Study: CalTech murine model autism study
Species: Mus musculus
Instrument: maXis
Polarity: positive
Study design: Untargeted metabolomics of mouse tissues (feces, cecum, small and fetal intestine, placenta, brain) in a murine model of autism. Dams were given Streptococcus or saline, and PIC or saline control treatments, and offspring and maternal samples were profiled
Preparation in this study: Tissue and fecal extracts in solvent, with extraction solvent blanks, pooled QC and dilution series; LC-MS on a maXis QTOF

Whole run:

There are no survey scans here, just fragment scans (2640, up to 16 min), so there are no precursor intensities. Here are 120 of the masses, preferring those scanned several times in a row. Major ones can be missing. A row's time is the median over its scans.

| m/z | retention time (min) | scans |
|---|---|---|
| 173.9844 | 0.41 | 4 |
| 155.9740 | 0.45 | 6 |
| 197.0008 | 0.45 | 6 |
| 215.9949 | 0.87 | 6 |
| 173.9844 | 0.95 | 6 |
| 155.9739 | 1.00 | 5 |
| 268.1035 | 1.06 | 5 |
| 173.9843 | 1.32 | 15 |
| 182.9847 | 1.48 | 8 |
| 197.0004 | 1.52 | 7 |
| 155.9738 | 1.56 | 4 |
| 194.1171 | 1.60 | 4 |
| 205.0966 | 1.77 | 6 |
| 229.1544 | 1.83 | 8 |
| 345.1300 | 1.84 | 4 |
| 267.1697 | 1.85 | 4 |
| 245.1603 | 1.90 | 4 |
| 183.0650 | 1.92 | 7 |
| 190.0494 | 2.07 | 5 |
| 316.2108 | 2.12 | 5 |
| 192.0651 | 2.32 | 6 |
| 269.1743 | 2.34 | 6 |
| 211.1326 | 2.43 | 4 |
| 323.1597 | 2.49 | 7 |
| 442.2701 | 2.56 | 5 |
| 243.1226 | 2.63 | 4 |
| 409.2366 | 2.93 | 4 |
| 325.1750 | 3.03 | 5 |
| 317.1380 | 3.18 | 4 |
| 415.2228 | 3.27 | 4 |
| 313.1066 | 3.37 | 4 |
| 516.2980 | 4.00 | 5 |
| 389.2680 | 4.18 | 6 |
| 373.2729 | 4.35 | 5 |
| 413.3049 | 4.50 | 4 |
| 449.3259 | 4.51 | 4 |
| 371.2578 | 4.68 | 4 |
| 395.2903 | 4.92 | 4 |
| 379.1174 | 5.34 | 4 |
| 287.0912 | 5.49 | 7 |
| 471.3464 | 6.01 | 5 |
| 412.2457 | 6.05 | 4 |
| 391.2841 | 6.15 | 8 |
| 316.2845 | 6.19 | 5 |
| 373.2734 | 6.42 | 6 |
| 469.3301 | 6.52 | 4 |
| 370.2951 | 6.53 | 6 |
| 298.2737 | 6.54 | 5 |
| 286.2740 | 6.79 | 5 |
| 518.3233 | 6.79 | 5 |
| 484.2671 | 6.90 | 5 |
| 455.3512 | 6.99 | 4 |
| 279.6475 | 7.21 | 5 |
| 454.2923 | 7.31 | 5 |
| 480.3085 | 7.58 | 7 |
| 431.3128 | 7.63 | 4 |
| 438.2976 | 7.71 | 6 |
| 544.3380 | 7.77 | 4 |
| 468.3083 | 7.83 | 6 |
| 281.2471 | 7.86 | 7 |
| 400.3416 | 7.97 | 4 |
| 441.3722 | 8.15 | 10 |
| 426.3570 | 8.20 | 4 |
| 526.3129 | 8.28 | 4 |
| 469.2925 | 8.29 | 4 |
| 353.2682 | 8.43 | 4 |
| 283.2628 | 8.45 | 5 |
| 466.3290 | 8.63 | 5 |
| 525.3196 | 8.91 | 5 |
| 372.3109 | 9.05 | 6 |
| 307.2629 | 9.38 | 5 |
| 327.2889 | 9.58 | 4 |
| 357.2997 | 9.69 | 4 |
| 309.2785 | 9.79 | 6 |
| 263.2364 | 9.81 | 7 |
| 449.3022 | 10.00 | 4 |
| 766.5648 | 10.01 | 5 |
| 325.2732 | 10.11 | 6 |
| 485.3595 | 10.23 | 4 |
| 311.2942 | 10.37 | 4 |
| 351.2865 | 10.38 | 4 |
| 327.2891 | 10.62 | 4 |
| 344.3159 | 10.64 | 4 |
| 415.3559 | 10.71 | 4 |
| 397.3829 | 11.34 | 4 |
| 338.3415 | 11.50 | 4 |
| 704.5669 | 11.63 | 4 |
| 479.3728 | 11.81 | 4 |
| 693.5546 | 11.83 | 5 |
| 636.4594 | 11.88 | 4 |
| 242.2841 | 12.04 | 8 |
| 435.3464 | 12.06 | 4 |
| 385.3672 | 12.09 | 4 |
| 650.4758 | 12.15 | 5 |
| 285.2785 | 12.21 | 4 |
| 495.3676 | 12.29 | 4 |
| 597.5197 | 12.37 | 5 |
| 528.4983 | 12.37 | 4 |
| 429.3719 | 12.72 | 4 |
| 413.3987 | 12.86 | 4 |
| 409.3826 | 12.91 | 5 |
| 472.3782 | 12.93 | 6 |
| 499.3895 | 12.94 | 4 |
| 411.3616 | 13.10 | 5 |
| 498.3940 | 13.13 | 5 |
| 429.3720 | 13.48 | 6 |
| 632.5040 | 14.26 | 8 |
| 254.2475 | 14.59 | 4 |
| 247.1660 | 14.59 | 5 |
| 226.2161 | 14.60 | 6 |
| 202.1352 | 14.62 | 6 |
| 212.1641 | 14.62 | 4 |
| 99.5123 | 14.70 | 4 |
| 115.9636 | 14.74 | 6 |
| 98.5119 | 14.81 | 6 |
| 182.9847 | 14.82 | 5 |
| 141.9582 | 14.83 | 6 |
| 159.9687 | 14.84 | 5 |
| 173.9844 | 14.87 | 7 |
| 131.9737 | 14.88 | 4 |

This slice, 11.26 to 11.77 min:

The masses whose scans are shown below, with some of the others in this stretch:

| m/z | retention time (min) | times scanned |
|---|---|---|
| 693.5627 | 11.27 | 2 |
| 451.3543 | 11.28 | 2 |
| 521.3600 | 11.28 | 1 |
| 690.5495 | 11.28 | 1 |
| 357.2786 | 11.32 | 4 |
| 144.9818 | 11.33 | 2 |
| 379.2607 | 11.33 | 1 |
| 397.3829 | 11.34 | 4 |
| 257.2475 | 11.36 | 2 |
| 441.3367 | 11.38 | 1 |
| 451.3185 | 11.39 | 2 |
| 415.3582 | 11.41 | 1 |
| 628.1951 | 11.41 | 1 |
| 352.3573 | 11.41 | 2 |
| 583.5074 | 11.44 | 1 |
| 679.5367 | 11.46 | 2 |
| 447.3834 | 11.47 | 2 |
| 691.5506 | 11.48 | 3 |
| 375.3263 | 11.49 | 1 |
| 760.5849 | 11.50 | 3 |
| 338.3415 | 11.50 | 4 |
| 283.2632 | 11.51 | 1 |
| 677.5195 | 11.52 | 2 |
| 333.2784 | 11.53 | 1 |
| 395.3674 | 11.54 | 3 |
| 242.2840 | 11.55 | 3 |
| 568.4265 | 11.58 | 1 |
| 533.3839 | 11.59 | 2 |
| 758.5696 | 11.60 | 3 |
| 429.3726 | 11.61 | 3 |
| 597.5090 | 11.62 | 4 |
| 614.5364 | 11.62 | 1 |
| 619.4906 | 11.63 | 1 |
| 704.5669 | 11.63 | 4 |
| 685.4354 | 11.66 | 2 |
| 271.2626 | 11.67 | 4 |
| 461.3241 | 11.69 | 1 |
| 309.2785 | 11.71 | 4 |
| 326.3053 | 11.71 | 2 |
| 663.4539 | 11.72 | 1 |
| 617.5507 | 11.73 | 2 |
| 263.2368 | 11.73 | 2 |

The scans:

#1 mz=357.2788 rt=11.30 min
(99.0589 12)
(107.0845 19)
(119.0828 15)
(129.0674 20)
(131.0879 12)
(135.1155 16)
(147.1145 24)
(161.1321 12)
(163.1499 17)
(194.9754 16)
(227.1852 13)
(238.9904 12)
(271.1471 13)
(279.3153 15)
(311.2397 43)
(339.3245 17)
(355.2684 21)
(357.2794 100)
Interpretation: Ion formula probably C24H37O2+. This scan alone may not settle the call. Some main peaks are unassigned, so the spectrum may be mixed.

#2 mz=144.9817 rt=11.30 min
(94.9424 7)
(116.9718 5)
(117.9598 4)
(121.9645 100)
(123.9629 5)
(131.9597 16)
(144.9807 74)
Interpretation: Reads as inorganic or metal-containing ion. (p = 0.80)

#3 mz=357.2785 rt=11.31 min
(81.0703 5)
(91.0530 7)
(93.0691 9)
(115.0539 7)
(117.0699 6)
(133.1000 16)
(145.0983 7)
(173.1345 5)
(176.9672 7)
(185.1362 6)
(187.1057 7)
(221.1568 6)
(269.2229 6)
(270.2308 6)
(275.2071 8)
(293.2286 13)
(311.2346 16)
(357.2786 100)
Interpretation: Ion formula probably C24H37O2+.

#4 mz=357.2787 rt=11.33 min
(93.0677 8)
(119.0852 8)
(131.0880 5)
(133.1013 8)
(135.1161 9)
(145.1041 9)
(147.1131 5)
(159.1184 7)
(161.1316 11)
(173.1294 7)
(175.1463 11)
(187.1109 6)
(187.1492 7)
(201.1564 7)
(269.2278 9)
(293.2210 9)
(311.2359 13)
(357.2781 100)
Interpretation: Ion formula C24H37O2+; adduct and structure open.

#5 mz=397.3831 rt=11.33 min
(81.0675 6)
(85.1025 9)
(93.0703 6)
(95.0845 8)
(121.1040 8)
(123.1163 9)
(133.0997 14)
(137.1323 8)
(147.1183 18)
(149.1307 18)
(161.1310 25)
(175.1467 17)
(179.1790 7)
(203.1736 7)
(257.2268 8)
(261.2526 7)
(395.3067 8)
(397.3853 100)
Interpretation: Fragments with one fitting formula: 137.1323 C10H17+, 123.1163 C9H15+.

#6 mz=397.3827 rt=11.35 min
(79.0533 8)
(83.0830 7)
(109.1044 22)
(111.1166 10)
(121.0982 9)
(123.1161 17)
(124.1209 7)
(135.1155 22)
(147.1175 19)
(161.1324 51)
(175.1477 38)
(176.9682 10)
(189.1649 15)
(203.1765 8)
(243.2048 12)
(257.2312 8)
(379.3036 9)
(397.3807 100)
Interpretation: Ion formula C29H49+; adduct and structure open.

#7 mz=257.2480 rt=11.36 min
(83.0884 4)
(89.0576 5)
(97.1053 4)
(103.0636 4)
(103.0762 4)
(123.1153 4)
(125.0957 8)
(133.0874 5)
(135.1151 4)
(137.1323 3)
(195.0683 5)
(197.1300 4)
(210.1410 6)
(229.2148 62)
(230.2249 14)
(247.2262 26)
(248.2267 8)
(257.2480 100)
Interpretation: Tentatively Ethyl myristate, CCCCCCCCCCCCCC(=O)OCC or a related isomer (C16H32O2, [M+H]+). (p = 0.55). Likely class: Fatty Acyls. This scan alone may not settle the call.
Peak assignments: m/z 125.0957 C8H13O+; m/z 137.1323 C10H17+; m/z 229.2148 C14H29O2+ loss of C2H4; m/z 257.2480 precursor

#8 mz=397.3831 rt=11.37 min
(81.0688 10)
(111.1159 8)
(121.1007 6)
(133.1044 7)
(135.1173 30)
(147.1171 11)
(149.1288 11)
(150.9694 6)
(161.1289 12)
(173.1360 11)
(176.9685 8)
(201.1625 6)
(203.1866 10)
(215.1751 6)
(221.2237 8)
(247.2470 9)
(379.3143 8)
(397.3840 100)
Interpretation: Fragments with one fitting formula: 121.1007 C9H13+, 111.1159 C8H15+.

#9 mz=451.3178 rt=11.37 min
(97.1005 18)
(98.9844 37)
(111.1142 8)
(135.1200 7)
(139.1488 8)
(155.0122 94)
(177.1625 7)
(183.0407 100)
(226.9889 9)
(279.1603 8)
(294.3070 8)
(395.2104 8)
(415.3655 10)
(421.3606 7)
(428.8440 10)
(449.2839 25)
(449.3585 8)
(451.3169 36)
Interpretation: Ranked ion formulas (unconfirmed): C23H48O6P+ 0.51. Top candidate: [M+H]+ of C23H47O6P. Under C23H48O6P+: fragments: 183.0407 C5H12O5P+, 177.1625 C13H21+, 98.9844 H4O4P+, 97.1005 C7H13+.

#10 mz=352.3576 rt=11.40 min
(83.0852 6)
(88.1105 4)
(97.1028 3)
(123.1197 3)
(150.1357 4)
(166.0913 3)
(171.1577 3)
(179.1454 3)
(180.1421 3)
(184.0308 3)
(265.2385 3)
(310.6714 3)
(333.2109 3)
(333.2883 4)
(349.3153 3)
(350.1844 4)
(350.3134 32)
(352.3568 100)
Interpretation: Fragments with one fitting formula: 83.0852 C6H11+.

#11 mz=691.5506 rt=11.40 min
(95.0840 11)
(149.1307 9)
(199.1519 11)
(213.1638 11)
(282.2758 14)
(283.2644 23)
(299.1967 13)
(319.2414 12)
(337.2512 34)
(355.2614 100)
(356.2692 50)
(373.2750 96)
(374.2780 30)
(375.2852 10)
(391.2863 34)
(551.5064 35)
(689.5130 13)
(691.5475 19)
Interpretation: Unknown.

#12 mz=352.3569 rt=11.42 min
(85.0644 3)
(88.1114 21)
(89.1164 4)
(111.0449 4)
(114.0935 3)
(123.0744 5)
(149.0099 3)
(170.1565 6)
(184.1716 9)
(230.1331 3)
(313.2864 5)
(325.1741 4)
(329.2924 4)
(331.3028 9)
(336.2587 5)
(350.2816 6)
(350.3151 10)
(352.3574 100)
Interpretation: Ion formula probably C23H46NO+.

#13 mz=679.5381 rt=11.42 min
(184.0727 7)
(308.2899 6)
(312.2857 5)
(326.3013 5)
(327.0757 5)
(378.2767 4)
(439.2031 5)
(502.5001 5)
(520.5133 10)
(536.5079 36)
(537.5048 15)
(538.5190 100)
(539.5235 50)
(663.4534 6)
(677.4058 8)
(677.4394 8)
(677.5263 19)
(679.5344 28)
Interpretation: Ion formula C36H76N2O7P+; adduct and structure open. (p = 0.97).
Peak assignments: m/z 184.0727 C5H15NO4P+; m/z 378.2767 C19H41NO4P+; m/z 538.5190 C34H68NO3+; m/z 679.5344 precursor

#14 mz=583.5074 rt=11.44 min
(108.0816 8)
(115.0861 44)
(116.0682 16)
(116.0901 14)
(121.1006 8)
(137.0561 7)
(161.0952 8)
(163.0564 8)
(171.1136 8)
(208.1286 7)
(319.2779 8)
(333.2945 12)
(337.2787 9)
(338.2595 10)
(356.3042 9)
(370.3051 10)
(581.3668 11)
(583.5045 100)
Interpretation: Fragments with one fitting formula: 121.1006 C9H13+, 115.0861 C5H11N2O+.

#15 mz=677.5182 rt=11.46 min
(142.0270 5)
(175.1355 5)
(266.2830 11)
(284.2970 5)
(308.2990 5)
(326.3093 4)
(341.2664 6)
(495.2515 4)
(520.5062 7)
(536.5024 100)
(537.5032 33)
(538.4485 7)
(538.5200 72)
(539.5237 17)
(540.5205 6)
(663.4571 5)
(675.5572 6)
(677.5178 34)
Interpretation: A weak lead: PE-Cer 34:1;O3, C36H73N2O7P, [M+H]+. (p = 0.59).
Peak assignments: m/z 266.2830 C18H36N+; m/z 341.2664 C20H37O4+; m/z 520.5062 C34H66NO2+; m/z 536.5024 C34H66NO3+; m/z 677.5178 precursor

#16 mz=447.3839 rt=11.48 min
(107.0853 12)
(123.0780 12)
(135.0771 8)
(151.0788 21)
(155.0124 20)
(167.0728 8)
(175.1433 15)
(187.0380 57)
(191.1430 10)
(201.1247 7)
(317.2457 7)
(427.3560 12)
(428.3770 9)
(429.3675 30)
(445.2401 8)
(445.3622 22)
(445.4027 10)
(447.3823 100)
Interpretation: Ion formula probably C29H51O3+.

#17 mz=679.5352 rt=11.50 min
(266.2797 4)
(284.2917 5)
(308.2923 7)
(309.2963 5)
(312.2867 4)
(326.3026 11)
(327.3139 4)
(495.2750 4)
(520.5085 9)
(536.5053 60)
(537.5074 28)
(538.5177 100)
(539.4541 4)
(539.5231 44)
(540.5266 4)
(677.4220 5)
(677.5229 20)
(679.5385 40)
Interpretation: [M+H]+ of PE-Cer 34:0;O3, C36H75N2O7P. (p = 0.94).
Peak assignments: m/z 520.5085 C34H66NO2+; m/z 538.5177 C34H68NO3+; m/z 539.4541 C28H64N2O5P+; m/z 679.5385 precursor

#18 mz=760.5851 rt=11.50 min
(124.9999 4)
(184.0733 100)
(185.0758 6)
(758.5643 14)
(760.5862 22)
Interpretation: Fragments are those of a phosphatidylcholine. Mass fits PC 34:1, C42H82NO8P, as [M+H]+. Sum composition; the individual chains are not resolved.
Peak assignments: m/z 184.0733 C5H15NO4P+; m/z 760.5862 precursor

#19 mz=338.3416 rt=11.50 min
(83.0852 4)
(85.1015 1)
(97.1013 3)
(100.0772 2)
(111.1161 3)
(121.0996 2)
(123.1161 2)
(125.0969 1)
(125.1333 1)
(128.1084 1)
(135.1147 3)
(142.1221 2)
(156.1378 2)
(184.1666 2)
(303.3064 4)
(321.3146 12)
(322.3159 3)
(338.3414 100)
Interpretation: Likely the lipid FA 22:1 amide (C22H43NO, [M+H]+). (p = 0.78).
Peak assignments: m/z 83.0852 C6H11+; m/z 85.1015 C6H13+; m/z 97.1013 C7H13+; m/z 111.1161 C8H15+; m/z 123.1161 C9H15+; m/z 142.1221 C8H16NO+; m/z 156.1378 C9H18NO+; m/z 321.3146 C22H41O+ loss of NH3; m/z 338.3414 precursor

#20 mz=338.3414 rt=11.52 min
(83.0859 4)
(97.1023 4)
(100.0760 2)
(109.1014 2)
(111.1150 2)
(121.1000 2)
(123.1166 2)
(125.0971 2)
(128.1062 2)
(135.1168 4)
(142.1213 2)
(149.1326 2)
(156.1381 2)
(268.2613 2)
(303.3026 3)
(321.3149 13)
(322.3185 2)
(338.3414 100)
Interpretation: C22H44NO+; most likely C22H43NO as [M+H]+. No structure assigned. (p = 0.96). Likely class: Fatty Acyls.
Peak assignments: m/z 83.0859 C6H11+; m/z 100.0760 C5H10NO+; m/z 109.1014 C8H13+; m/z 121.1000 C9H13+; m/z 123.1166 C9H15+; m/z 128.1062 C7H14NO+; m/z 135.1168 C10H15+; m/z 142.1213 C8H16NO+; m/z 149.1326 C11H17+; m/z 156.1381 C9H18NO+; m/z 303.3026 C22H39+ loss of H2O + NH3; m/z 321.3149 C22H41O+ loss of NH3; m/z 338.3414 precursor

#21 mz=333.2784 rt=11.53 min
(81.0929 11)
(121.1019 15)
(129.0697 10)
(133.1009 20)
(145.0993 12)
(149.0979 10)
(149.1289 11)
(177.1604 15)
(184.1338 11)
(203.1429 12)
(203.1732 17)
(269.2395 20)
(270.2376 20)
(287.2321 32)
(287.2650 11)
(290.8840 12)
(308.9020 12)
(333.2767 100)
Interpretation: Ion formula probably C22H37O2+. Some main peaks are unassigned, so the spectrum may be mixed.

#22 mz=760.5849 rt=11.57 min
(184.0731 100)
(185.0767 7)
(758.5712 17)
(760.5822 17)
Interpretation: PC 34:1, C42H82NO8P, [M+H]+; phosphatidylcholine by its class-specific fragments.
Peak assignments: m/z 184.0731 C5H15NO4P+; m/z 760.5822 precursor

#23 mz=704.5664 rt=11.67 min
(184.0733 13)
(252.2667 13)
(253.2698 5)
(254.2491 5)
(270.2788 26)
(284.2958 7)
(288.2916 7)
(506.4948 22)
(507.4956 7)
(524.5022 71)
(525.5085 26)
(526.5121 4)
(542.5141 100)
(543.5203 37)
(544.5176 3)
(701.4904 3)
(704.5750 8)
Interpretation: C39H78NO9+; most likely C39H77NO9 as [M+H]+. No structure assigned. (p = 0.93). Likely class: Sphingolipids.
Peak assignments: m/z 252.2667 C17H34N+; m/z 270.2788 C17H36NO+; m/z 524.5022 C33H66NO3+; m/z 542.5141 C33H68NO4+

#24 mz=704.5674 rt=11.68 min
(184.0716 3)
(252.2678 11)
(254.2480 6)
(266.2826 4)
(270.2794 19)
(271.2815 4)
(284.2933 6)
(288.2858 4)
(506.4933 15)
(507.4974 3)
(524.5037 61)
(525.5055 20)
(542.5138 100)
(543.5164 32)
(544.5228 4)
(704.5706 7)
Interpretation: C39H78NO9+; most likely C39H77NO9 as [M+H]+. No structure assigned. (p = 0.93). Likely class: Sphingolipids.
Peak assignments: m/z 252.2678 C17H34N+; m/z 266.2826 C18H36N+; m/z 284.2933 C18H38NO+; m/z 524.5037 C33H66NO3+; m/z 542.5138 C33H68NO4+; m/z 704.5706 precursor

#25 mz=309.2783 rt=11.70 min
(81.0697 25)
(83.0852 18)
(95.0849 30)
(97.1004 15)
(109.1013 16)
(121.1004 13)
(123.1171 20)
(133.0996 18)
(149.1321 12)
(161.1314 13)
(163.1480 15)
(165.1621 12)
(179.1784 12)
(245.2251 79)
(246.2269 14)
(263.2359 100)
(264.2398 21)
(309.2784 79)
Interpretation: Ion formula C20H37O2+; adduct and structure open. (p = 1.00). Likely class: Fatty Acyls.
Peak assignments: m/z 81.0697 C6H9+; m/z 83.0852 C6H11+; m/z 95.0849 C7H11+; m/z 97.1004 C7H13+; m/z 109.1013 C8H13+; m/z 121.1004 C9H13+; m/z 123.1171 C9H15+; m/z 149.1321 C11H17+; m/z 161.1314 C12H17+; m/z 163.1480 C12H19+; m/z 179.1784 C13H23+; m/z 245.2251 C18H29+; m/z 263.2359 C18H31O+ loss of C2H6O; m/z 309.2784 precursor

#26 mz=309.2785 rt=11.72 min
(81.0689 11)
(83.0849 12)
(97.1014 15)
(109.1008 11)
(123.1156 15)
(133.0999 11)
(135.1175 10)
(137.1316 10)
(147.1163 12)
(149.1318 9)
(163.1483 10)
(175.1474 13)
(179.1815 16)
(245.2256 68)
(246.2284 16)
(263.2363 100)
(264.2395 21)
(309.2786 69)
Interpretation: C20H37O2+; most likely C20H36O2 as [M+H]+. No structure assigned. (p = 0.97). Likely class: Fatty Acyls.
Peak assignments: m/z 81.0689 C6H9+; m/z 83.0849 C6H11+; m/z 97.1014 C7H13+; m/z 109.1008 C8H13+; m/z 123.1156 C9H15+; m/z 133.0999 C10H13+; m/z 137.1316 C10H17+; m/z 147.1163 C11H15+; m/z 149.1318 C11H17+; m/z 163.1483 C12H19+; m/z 245.2256 C18H29+; m/z 263.2363 C18H31O+ loss of C2H6O; m/z 309.2786 precursor

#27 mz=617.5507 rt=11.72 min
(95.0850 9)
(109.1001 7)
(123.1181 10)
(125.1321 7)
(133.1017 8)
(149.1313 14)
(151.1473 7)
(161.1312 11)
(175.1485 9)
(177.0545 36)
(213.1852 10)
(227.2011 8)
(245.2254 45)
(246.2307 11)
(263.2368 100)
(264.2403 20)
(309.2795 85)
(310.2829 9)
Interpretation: Comes out with scan 26, and together they fit one molecule, C20H36O2, as [M+H]+ there and [2M+H]+ here. That would make the ion C40H73O4+.
Peak assignments: m/z 95.0850 C7H11+; m/z 109.1001 C8H13+; m/z 125.1321 C9H17+; m/z 133.1017 C10H13+; m/z 149.1313 C11H17+; m/z 151.1473 C11H19+; m/z 161.1312 C12H17+; m/z 177.0545 C10H9O3+; m/z 245.2254 C18H29+; m/z 263.2368 C18H31O+

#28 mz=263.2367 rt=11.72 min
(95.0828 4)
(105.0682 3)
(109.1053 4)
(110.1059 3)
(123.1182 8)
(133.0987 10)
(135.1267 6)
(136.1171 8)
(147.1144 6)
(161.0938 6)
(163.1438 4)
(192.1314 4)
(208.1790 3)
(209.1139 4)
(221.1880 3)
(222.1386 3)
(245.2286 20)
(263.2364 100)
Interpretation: Ion formula C18H31O+; adduct and structure open. This scan alone may not settle the call.

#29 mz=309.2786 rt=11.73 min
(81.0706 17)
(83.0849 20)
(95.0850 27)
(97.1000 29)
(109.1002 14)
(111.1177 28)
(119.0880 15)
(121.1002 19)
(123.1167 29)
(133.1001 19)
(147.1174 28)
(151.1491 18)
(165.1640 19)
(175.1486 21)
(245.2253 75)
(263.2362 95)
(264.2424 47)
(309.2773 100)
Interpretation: C20H37O2+; most likely C20H36O2 as [M+H]+. No structure assigned. (p = 0.95).
Peak assignments: m/z 83.0849 C6H11+; m/z 95.0850 C7H11+; m/z 97.1000 C7H13+; m/z 109.1002 C8H13+; m/z 121.1002 C9H13+; m/z 123.1167 C9H15+; m/z 133.1001 C10H13+; m/z 165.1640 C12H21+; m/z 245.2253 C18H29+; m/z 263.2362 C18H31O+ loss of C2H6O; m/z 309.2773 precursor

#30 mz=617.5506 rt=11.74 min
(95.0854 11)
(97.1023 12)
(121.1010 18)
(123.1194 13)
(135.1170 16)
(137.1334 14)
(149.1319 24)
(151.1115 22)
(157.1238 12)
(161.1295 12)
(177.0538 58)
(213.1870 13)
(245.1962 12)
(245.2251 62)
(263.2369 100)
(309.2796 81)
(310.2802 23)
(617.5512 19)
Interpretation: Elutes with scan 26, and together they fit one molecule, C20H36O2, as [M+H]+ there and [2M+H]+ here. That would make the ion C40H73O4+.
Peak assignments: m/z 95.0854 C7H11+; m/z 121.1010 C9H13+; m/z 135.1170 C10H15+; m/z 149.1319 C11H17+; m/z 151.1115 C10H15O+; m/z 177.0538 C10H9O3+; m/z 245.2251 C18H29+; m/z 263.2369 C18H31O+; m/z 617.5512 precursor

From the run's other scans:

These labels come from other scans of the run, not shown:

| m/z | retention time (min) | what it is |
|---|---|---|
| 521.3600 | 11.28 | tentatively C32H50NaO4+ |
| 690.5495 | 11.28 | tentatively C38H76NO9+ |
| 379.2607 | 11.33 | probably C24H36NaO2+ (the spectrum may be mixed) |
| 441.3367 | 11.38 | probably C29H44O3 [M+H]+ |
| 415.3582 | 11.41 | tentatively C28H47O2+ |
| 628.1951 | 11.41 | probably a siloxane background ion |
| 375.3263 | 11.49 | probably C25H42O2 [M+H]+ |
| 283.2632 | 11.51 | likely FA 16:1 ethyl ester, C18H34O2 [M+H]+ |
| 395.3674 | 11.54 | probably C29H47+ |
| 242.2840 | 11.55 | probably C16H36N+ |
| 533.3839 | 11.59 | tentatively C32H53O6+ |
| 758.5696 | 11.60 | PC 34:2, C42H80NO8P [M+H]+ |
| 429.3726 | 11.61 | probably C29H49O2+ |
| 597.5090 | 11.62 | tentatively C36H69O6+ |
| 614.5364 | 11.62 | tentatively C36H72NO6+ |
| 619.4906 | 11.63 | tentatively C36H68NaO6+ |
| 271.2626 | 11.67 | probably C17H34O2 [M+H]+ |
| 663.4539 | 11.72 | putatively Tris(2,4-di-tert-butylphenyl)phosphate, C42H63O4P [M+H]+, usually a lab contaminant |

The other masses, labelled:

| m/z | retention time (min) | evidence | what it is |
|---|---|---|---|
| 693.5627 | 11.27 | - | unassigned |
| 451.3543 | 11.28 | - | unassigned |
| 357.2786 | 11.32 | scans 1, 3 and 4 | tentatively C24H37O2+ (the spectrum may be mixed) |
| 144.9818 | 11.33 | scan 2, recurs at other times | probably an inorganic or metal-containing ion (perhaps background, or a peak's tail) |
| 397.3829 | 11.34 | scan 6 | probably C29H49+ |
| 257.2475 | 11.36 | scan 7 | tentatively Ethyl myristate or an isomer, C16H32O2 [M+H]+ |
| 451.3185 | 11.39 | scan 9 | unassigned |
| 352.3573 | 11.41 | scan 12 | tentatively C23H46NO+ |
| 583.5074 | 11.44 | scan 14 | unassigned |
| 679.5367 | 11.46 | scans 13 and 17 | PE-Cer 34:0;O3, C36H75N2O7P [M+H]+ |
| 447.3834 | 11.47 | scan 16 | tentatively C29H51O3+ |
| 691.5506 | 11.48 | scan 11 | unassigned |
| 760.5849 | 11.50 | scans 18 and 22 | PC 34:1, C42H82NO8P [M+H]+ |
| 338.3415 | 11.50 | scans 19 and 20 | likely FA 22:1 amide, C22H43NO [M+H]+, usually a lab contaminant |
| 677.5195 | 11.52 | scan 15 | tentatively PE-Cer 34:1;O3, C36H73N2O7P [M+H]+ |
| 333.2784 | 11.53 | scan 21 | tentatively C22H37O2+ (the spectrum may be mixed) |
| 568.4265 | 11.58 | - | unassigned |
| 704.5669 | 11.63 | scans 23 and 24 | probably C39H77NO9 [M+H]+ |
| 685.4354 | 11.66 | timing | probably [M+Na]+ of the molecule that gives 663.4539 (putatively Tris(2,4-di-tert-butylphenyl)phosphate), usually a lab contaminant |
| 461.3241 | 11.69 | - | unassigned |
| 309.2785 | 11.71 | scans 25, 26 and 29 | probably C20H36O2 [M+H]+ |
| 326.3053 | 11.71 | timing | probably [M+NH4]+ of the molecule that gives 309.2785 (C20H36O2) |
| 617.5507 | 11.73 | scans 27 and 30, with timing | probably [2M+H]+ of the molecule that gives 309.2785 (C20H36O2) |
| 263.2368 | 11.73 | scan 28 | probably C18H31O+ |

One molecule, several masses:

- At 11.71 min, 3 masses probably come from one molecule, C20H36O2: 309.2785 [M+H]+, 326.3053 [M+NH4]+ and 617.5507 [2M+H]+.
- At 11.72 min, 2 masses probably come from one molecule, putatively Tris(2,4-di-tert-butylphenyl)phosphate (C42H63O4P), usually a lab contaminant: 663.4539 [M+H]+ and 685.4354 [M+Na]+.